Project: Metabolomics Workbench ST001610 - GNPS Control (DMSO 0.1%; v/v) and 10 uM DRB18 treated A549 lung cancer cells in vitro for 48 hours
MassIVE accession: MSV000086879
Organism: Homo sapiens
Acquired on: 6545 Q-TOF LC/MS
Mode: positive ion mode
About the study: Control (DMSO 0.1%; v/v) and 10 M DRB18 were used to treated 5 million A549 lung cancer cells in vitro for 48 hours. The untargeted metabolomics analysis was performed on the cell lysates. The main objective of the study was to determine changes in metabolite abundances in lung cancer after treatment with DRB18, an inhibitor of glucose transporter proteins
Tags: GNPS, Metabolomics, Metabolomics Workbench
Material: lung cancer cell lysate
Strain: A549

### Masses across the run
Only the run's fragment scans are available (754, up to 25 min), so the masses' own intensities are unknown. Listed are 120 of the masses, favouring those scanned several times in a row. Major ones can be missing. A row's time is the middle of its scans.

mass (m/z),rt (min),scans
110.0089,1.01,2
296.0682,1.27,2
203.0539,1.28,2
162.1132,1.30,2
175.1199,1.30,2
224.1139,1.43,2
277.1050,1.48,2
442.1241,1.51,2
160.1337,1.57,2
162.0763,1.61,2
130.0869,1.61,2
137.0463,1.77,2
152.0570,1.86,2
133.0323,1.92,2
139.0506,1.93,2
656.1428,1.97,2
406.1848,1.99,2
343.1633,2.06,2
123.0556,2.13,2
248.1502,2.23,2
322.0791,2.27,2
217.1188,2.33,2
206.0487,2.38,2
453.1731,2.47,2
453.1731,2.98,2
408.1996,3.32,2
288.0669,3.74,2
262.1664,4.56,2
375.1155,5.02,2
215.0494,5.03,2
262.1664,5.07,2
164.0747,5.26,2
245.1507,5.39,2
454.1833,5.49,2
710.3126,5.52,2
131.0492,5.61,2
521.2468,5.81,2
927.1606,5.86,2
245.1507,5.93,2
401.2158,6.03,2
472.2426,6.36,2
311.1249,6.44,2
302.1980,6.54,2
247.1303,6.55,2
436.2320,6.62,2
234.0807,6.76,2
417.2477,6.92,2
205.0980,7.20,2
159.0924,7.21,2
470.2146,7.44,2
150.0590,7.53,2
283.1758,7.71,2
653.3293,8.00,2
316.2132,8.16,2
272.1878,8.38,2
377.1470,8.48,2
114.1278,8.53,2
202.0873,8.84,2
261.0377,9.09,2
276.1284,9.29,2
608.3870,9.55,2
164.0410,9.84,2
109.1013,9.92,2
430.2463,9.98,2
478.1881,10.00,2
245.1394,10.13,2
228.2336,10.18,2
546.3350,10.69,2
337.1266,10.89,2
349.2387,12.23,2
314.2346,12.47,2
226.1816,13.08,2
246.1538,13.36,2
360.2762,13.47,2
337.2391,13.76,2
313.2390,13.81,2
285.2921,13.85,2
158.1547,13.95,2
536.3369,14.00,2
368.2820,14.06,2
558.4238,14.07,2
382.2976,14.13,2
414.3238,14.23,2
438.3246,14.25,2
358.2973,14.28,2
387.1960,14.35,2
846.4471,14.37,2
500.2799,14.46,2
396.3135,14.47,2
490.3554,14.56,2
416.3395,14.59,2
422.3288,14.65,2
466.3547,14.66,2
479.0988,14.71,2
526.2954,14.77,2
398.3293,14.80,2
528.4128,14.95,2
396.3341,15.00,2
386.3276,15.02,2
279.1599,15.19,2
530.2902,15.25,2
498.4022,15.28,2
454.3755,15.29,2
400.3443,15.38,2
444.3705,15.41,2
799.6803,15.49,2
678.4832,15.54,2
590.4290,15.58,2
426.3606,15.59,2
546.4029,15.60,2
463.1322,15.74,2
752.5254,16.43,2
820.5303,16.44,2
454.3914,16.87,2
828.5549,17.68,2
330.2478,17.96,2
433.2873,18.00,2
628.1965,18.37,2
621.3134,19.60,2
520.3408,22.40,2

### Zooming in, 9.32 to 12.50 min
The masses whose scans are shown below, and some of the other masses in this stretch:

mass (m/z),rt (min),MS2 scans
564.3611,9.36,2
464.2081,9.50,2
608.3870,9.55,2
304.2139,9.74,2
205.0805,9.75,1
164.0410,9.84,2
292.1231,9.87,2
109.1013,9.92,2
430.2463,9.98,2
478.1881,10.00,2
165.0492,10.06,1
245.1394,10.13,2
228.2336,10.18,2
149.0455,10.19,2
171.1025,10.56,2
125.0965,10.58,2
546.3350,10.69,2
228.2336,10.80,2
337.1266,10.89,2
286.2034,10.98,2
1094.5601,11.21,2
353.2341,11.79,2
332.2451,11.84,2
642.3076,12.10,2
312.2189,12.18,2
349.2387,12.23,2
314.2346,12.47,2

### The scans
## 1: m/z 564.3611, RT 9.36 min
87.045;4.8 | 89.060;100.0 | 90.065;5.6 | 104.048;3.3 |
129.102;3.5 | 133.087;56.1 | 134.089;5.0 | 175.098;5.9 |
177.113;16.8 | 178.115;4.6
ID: [M+NH4]+ of C24H50O13. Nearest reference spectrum dodecaethylene glycol, OCCOCCOCCOCCOCCOCCOCCOCCOCCOCCOCCOCCO; the fit is partial, so an isomer is as likely.
Peak formulas, by exact mass: 89.060 C4H9O2+; 133.087 C6H13O3+; 175.098 C8H15O4+; 177.113 C8H17O4+

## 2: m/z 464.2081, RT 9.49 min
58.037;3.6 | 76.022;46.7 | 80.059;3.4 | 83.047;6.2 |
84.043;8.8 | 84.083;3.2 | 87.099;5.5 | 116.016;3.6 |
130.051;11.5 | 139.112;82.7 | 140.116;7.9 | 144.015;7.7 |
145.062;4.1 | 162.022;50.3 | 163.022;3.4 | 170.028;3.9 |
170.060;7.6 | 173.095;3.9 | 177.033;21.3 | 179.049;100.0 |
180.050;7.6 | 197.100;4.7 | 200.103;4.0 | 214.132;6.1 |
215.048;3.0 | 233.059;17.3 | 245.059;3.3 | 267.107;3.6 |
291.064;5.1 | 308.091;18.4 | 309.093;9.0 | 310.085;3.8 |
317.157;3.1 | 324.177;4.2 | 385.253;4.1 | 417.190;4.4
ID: Tentative: 4-hydroxynonenal glutathione (C19H33N3O8S, [M+H]+), OC(=O)C(N)CCC(=O)NC(CSC(CC=O)C(O)CCCCC)C(=O)NCC(=O)O, or a close isomer.
Peak formulas, by exact mass: 76.022 C2H6NS+; 130.051 C5H8NO3+; 139.112 C9H15O+; 162.022 C5H8NO3S+; 308.091 C10H18N3O6S+

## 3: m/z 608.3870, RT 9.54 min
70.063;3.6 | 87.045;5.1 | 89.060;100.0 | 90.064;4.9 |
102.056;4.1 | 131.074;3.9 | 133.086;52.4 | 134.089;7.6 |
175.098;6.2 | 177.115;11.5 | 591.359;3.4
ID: C26H54O14, [M+NH4]+: HO-PEG13-OH or an isomer (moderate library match). OCCOCCOCCOCCOCCOCCOCCOCCOCCOCCOCCOCCOCCO.
Peak formulas, by exact mass: 87.045 C4H7O2+; 89.060 C4H9O2+; 133.086 C6H13O3+; 177.115 C11H15NO+•

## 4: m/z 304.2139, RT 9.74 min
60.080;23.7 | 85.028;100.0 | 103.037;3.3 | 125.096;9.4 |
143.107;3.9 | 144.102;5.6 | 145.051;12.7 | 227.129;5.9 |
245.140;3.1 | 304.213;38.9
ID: acylcarnitine; CAR 8:0;O; C15H29NO5; [M+H]+.
Peak formulas, by exact mass: 60.080 C3H10N+; 85.028 C4H5O2+; 125.096 C8H13O+; 144.102 C7H14NO2+; 145.051 C6H9O4+; 227.129 C12H19O4+; 304.213 precursor

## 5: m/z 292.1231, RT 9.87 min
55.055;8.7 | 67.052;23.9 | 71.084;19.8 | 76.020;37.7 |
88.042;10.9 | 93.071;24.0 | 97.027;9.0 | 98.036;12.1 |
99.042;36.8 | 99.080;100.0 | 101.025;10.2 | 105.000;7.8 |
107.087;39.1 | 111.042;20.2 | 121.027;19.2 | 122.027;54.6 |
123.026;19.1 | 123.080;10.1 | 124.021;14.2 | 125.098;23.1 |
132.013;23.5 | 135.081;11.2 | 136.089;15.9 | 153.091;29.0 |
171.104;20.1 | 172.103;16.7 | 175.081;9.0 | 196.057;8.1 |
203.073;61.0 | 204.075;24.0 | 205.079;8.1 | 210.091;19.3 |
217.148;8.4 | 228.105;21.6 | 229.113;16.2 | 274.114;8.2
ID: Ion C12H22NO5S+, likely [M+H]+ of C12H21NO5S; structure open. Class: Carboxylic acids and derivatives.
Peak formulas, by exact mass: 55.055 C4H7+; 93.071 C7H9+; 99.080 C6H11O+; 105.000 C3H5O2S+; 107.087 C8H11+; 122.027 C3H8NO2S+; 123.026 C7H7S+; 123.080 C8H11O+; 124.021 C6H6NS+; 135.081 C9H11O+; 136.089 C9H12O+•; 153.091 C9H13O2+; 203.073 C9H15O3S+; 228.105 C11H18NO2S+

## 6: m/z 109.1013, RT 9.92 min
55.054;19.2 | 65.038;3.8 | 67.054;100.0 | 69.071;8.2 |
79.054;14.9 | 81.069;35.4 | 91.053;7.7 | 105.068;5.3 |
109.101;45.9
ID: Ion formula C8H13+; adduct and structure open.
Peak formulas, by exact mass: 55.054 C4H7+; 67.054 C5H7+; 69.071 C5H9+; 79.054 C6H7+; 81.069 C6H9+; 109.101 precursor

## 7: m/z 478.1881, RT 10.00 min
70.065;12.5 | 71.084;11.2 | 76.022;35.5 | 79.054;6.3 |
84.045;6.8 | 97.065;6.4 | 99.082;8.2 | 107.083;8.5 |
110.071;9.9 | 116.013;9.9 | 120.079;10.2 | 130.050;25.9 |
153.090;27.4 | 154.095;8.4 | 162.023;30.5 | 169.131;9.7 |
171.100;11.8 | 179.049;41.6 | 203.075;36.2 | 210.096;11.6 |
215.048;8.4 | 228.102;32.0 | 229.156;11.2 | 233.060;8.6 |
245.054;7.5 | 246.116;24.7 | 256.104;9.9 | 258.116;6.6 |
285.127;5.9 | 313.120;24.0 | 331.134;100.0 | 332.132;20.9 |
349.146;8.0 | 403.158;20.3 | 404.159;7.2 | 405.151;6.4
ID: Ion C19H32N3O9S+, likely [M+H]+ of C19H31N3O9S; structure open.
Peak formulas, by exact mass: 70.065 C4H8N+; 76.022 C2H6NS+; 79.054 C6H7+; 84.045 C4H6NO+; 97.065 C6H9O+; 99.082 C6H11O+; 110.071 C5H8N3+; 130.050 C5H8NO3+; 153.090 C9H13O2+; 162.023 C5H8NO3S+; 203.075 C9H15O3S+; 210.096 C11H16NOS+; 215.048 C8H11N2O3S+; 229.156 C11H21N2O3+; 246.116 C11H20NO3S+; 256.104 C8H18NO8+; 258.116 C12H20NO3S+; 285.127 C13H21N2O3S+; 313.120 C17H17N2O4+; 331.134 C14H23N2O5S+; 332.132 C18H22NO3S+; 403.158 C16H25N3O9+•
Candidates for C19H31N3O9S [M+H]+, with the chance of each: CCCCCC(=O)C(CC(=O)O)SCC(NC(=O)CCC(N)C(=O)O)C(=O)NCC(=O)O (in silico): 5%; NC(CCC(=O)NC(CSC1CC(=O)OC1CCCCCO)C(=O)NCC(=O)O)C(=O)O (in silico): 4%; CCCCCC(=O)CC(SCC(NC(=O)CCC(N)C(=O)O)C(=O)NCC(=O)O)C(=O)O (in silico): 3%; something else: 88%

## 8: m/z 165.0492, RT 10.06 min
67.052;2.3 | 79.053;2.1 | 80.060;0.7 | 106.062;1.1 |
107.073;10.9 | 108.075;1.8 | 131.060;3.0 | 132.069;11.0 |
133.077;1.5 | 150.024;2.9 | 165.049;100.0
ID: Ion C8H9N2S+, likely [M+H]+ of C8H8N2S; structure open.
Peak formulas, by exact mass: 107.073 C7H9N+•; 131.060 C8H7N2+; 132.069 C8H8N2+•; 150.024 C7H6N2S+•; 165.049 precursor
Candidates for C8H8N2S [M+H]+, with the chance of each: 5-methyl-1,3-dihydrobenzimidazole-2-thione, Cc1ccc2[nH]c(=S)[nH]c2c1: 17%; 4-methyl-1,3-dihydrobenzimidazole-2-thione, Cc1cccc2[nH]c(=S)[nH]c12: 9%; 1-Methyl-1,3-dihydro-2H-benzimidazole-2-thione, Cn1c(=S)[nH]c2ccccc21: 6%; 3-methyl-1H-pyrazolo[1,5-a]pyridine-2-thione, Cc1c(=S)[nH]n2ccccc12: 3%; something else: 65%

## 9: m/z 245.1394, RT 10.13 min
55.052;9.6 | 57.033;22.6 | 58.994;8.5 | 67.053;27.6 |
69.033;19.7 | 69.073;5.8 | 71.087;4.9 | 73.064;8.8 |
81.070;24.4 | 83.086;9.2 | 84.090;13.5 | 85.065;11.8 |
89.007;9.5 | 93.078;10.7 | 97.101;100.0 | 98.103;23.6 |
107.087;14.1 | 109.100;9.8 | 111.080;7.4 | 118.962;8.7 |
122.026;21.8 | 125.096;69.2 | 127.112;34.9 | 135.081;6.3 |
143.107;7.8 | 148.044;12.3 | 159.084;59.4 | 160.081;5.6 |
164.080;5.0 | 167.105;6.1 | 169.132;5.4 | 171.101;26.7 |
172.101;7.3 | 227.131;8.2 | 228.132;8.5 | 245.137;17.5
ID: Ion formula C12H21O5+; adduct and structure open.
Peak formulas, by exact mass: 57.033 C3H5O+; 69.033 C4H5O+; 81.070 C6H9+; 83.086 C6H11+; 85.065 C5H9O+; 97.101 C7H13+; 111.080 C7H11O+; 125.096 C8H13O+; 127.112 C8H15O+; 135.081 C9H11O+; 143.107 C8H15O2+; 171.101 C9H15O3+; 245.137 precursor

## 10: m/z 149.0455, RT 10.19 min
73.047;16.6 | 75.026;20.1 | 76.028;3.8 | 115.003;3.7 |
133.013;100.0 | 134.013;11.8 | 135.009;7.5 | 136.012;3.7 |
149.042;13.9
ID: Tentative formulas, best first: C6H13S2+, score 0.39. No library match.

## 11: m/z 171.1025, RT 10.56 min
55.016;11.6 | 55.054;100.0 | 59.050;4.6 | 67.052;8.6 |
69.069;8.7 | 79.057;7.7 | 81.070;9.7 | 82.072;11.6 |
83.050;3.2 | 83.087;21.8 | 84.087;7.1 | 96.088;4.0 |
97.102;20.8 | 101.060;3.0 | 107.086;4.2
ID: Ion formula C9H15O3+; adduct and structure open.
Peak formulas, by exact mass: 55.054 C4H7+; 59.050 C3H7O+; 69.069 C5H9+; 81.070 C6H9+; 83.087 C6H11+; 97.102 C7H13+; 107.086 C8H11+

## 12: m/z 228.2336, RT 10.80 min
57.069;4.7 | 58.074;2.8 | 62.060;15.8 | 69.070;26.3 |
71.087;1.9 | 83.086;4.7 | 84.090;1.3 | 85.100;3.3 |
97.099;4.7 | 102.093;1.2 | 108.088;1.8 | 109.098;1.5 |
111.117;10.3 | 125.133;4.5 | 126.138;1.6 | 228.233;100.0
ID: Ion C14H30NO+, likely [M+H]+ of C14H29NO; structure open.
Peak formulas, by exact mass: 57.069 C4H9+; 62.060 C2H8NO+; 69.070 C5H9+; 71.087 C5H11+; 83.086 C6H11+; 111.117 C8H15+; 125.133 C9H17+; 228.233 precursor

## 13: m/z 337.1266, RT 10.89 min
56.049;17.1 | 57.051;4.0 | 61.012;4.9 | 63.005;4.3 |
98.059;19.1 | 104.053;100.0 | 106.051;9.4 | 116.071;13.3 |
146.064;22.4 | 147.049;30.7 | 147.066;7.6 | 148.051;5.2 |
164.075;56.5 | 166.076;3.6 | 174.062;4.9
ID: Ion C13H25N2O4S2+, likely [M+H]+ of C13H24N2O4S2; structure open.
Peak formulas, by exact mass: 56.049 C3H6N+; 61.012 C2H5S+; 104.053 C4H10NS+; 106.051 C3H8NO3+; 116.071 C5H10NO2+; 146.064 C6H12NOS+; 164.075 C6H14NO2S+
Candidates for C13H24N2O4S2 [M+H]+, with the chance of each: COC(=O)C(CCSC)NC(=O)C(CCSC)NC(C)=O (in silico): 20%; something else: 80%

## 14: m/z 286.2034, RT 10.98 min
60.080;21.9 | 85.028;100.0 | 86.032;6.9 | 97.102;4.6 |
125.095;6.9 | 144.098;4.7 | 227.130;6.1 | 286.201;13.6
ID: Ion formula C15H28NO4+; adduct and structure open.
Peak formulas, by exact mass: 60.080 C3H10N+; 85.028 C4H5O2+; 97.102 C7H13+; 286.201 precursor

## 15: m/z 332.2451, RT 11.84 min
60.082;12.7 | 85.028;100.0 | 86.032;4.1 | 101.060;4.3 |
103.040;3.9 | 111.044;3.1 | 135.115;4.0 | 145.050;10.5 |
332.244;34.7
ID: [M+H]+ of CAR 10:0;O, C17H33NO5 (rule-based lipid annotation).
Peak formulas, by exact mass: 60.082 C3H10N+; 85.028 C4H5O2+; 101.060 C5H9O2+; 145.050 C6H9O4+; 332.244 precursor

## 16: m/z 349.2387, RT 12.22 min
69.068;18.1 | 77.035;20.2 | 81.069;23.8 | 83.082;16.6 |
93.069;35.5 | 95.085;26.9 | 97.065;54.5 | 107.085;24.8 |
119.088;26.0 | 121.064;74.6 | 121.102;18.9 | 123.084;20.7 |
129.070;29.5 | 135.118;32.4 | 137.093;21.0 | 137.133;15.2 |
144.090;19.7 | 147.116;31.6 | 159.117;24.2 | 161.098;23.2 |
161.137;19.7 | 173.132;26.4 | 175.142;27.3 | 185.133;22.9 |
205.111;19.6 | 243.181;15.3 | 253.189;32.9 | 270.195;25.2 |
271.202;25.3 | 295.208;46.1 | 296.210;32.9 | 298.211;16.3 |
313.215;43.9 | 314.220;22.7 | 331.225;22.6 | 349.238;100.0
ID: Ion C21H33O4+, likely [M+H]+ of C21H32O4; structure open. Class: Steroids and steroid derivatives.
Peak formulas, by exact mass: 81.069 C6H9+; 93.069 C7H9+; 95.085 C7H11+; 97.065 C6H9O+; 107.085 C8H11+; 121.064 C8H9O+; 121.102 C9H13+; 129.070 C10H9+; 135.118 C10H15+; 137.133 C10H17+; 147.116 C11H15+; 159.117 C12H15+; 173.132 C13H17+; 185.133 C14H17+; 295.208 C21H27O+; 313.215 C21H29O2+; 331.225 C21H31O3+; 349.238 precursor
Candidates for C21H32O4 [M+H]+, with the chance of each: 20beta-dihydrocorticosterone, CC12CCC(=O)C=C1CCC1C2C(O)CC2(C)C(C(O)CO)CCC12: 45%; 17,20,21-Trihydroxypregn-4-en-3-one, CC12CCC(=O)C=C1CCC1C2CCC2(C)C1CCC2(O)C(O)CO: 20%; CC(=O)C1(O)CCC2C3CCC4CC(O)CCC4(C)C3C(=O)CC21C: 7%; something else: 28%

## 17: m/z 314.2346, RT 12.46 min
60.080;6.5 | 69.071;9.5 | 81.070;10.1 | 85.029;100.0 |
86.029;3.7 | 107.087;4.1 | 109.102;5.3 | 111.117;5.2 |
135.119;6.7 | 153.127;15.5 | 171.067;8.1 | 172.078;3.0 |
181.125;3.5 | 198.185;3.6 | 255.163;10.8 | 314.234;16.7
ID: Ion formula C17H32NO4+; adduct and structure open. Class: Fatty Acyls.
Peak formulas, by exact mass: 60.080 C3H10N+; 69.071 C5H9+; 81.070 C6H9+; 85.029 C4H5O2+; 109.102 C8H13+; 111.117 C8H15+; 153.127 C10H17O+; 314.234 precursor

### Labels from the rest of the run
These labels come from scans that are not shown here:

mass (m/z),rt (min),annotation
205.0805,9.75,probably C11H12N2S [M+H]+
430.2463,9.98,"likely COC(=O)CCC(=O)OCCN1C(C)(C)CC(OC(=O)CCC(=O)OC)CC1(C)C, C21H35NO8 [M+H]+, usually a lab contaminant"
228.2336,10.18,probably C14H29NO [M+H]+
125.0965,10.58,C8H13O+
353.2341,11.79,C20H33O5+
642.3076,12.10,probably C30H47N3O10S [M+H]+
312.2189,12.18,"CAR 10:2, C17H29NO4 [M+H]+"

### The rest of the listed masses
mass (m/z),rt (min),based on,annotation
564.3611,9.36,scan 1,"tentatively dodecaethylene glycol or an isomer, C24H50O13 [M+NH4]+, usually a lab contaminant"
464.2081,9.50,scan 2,"tentatively 4-hydroxynonenal glutathione or an isomer, C19H33N3O8S [M+H]+"
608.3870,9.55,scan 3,"tentatively HO-PEG13-OH or an isomer, C26H54O14 [M+NH4]+, usually a lab contaminant"
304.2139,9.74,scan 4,"CAR 8:0;O, C15H29NO5 [M+H]+"
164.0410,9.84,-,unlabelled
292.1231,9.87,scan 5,probably C12H21NO5S [M+H]+
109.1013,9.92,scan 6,C8H13+
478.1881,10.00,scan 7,probably C19H31N3O9S [M+H]+
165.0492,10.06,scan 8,probably C8H8N2S [M+H]+
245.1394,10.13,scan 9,C12H21O5+
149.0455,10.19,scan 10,unlabelled
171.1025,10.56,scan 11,C9H15O3+
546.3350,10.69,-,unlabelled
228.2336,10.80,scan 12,probably C14H29NO [M+H]+
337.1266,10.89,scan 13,probably C13H24N2O4S2 [M+H]+
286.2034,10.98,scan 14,C15H28NO4+
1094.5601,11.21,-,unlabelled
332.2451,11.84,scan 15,"CAR 10:0;O, C17H33NO5 [M+H]+"
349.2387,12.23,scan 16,probably C21H32O4 [M+H]+
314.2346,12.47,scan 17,C17H32NO4+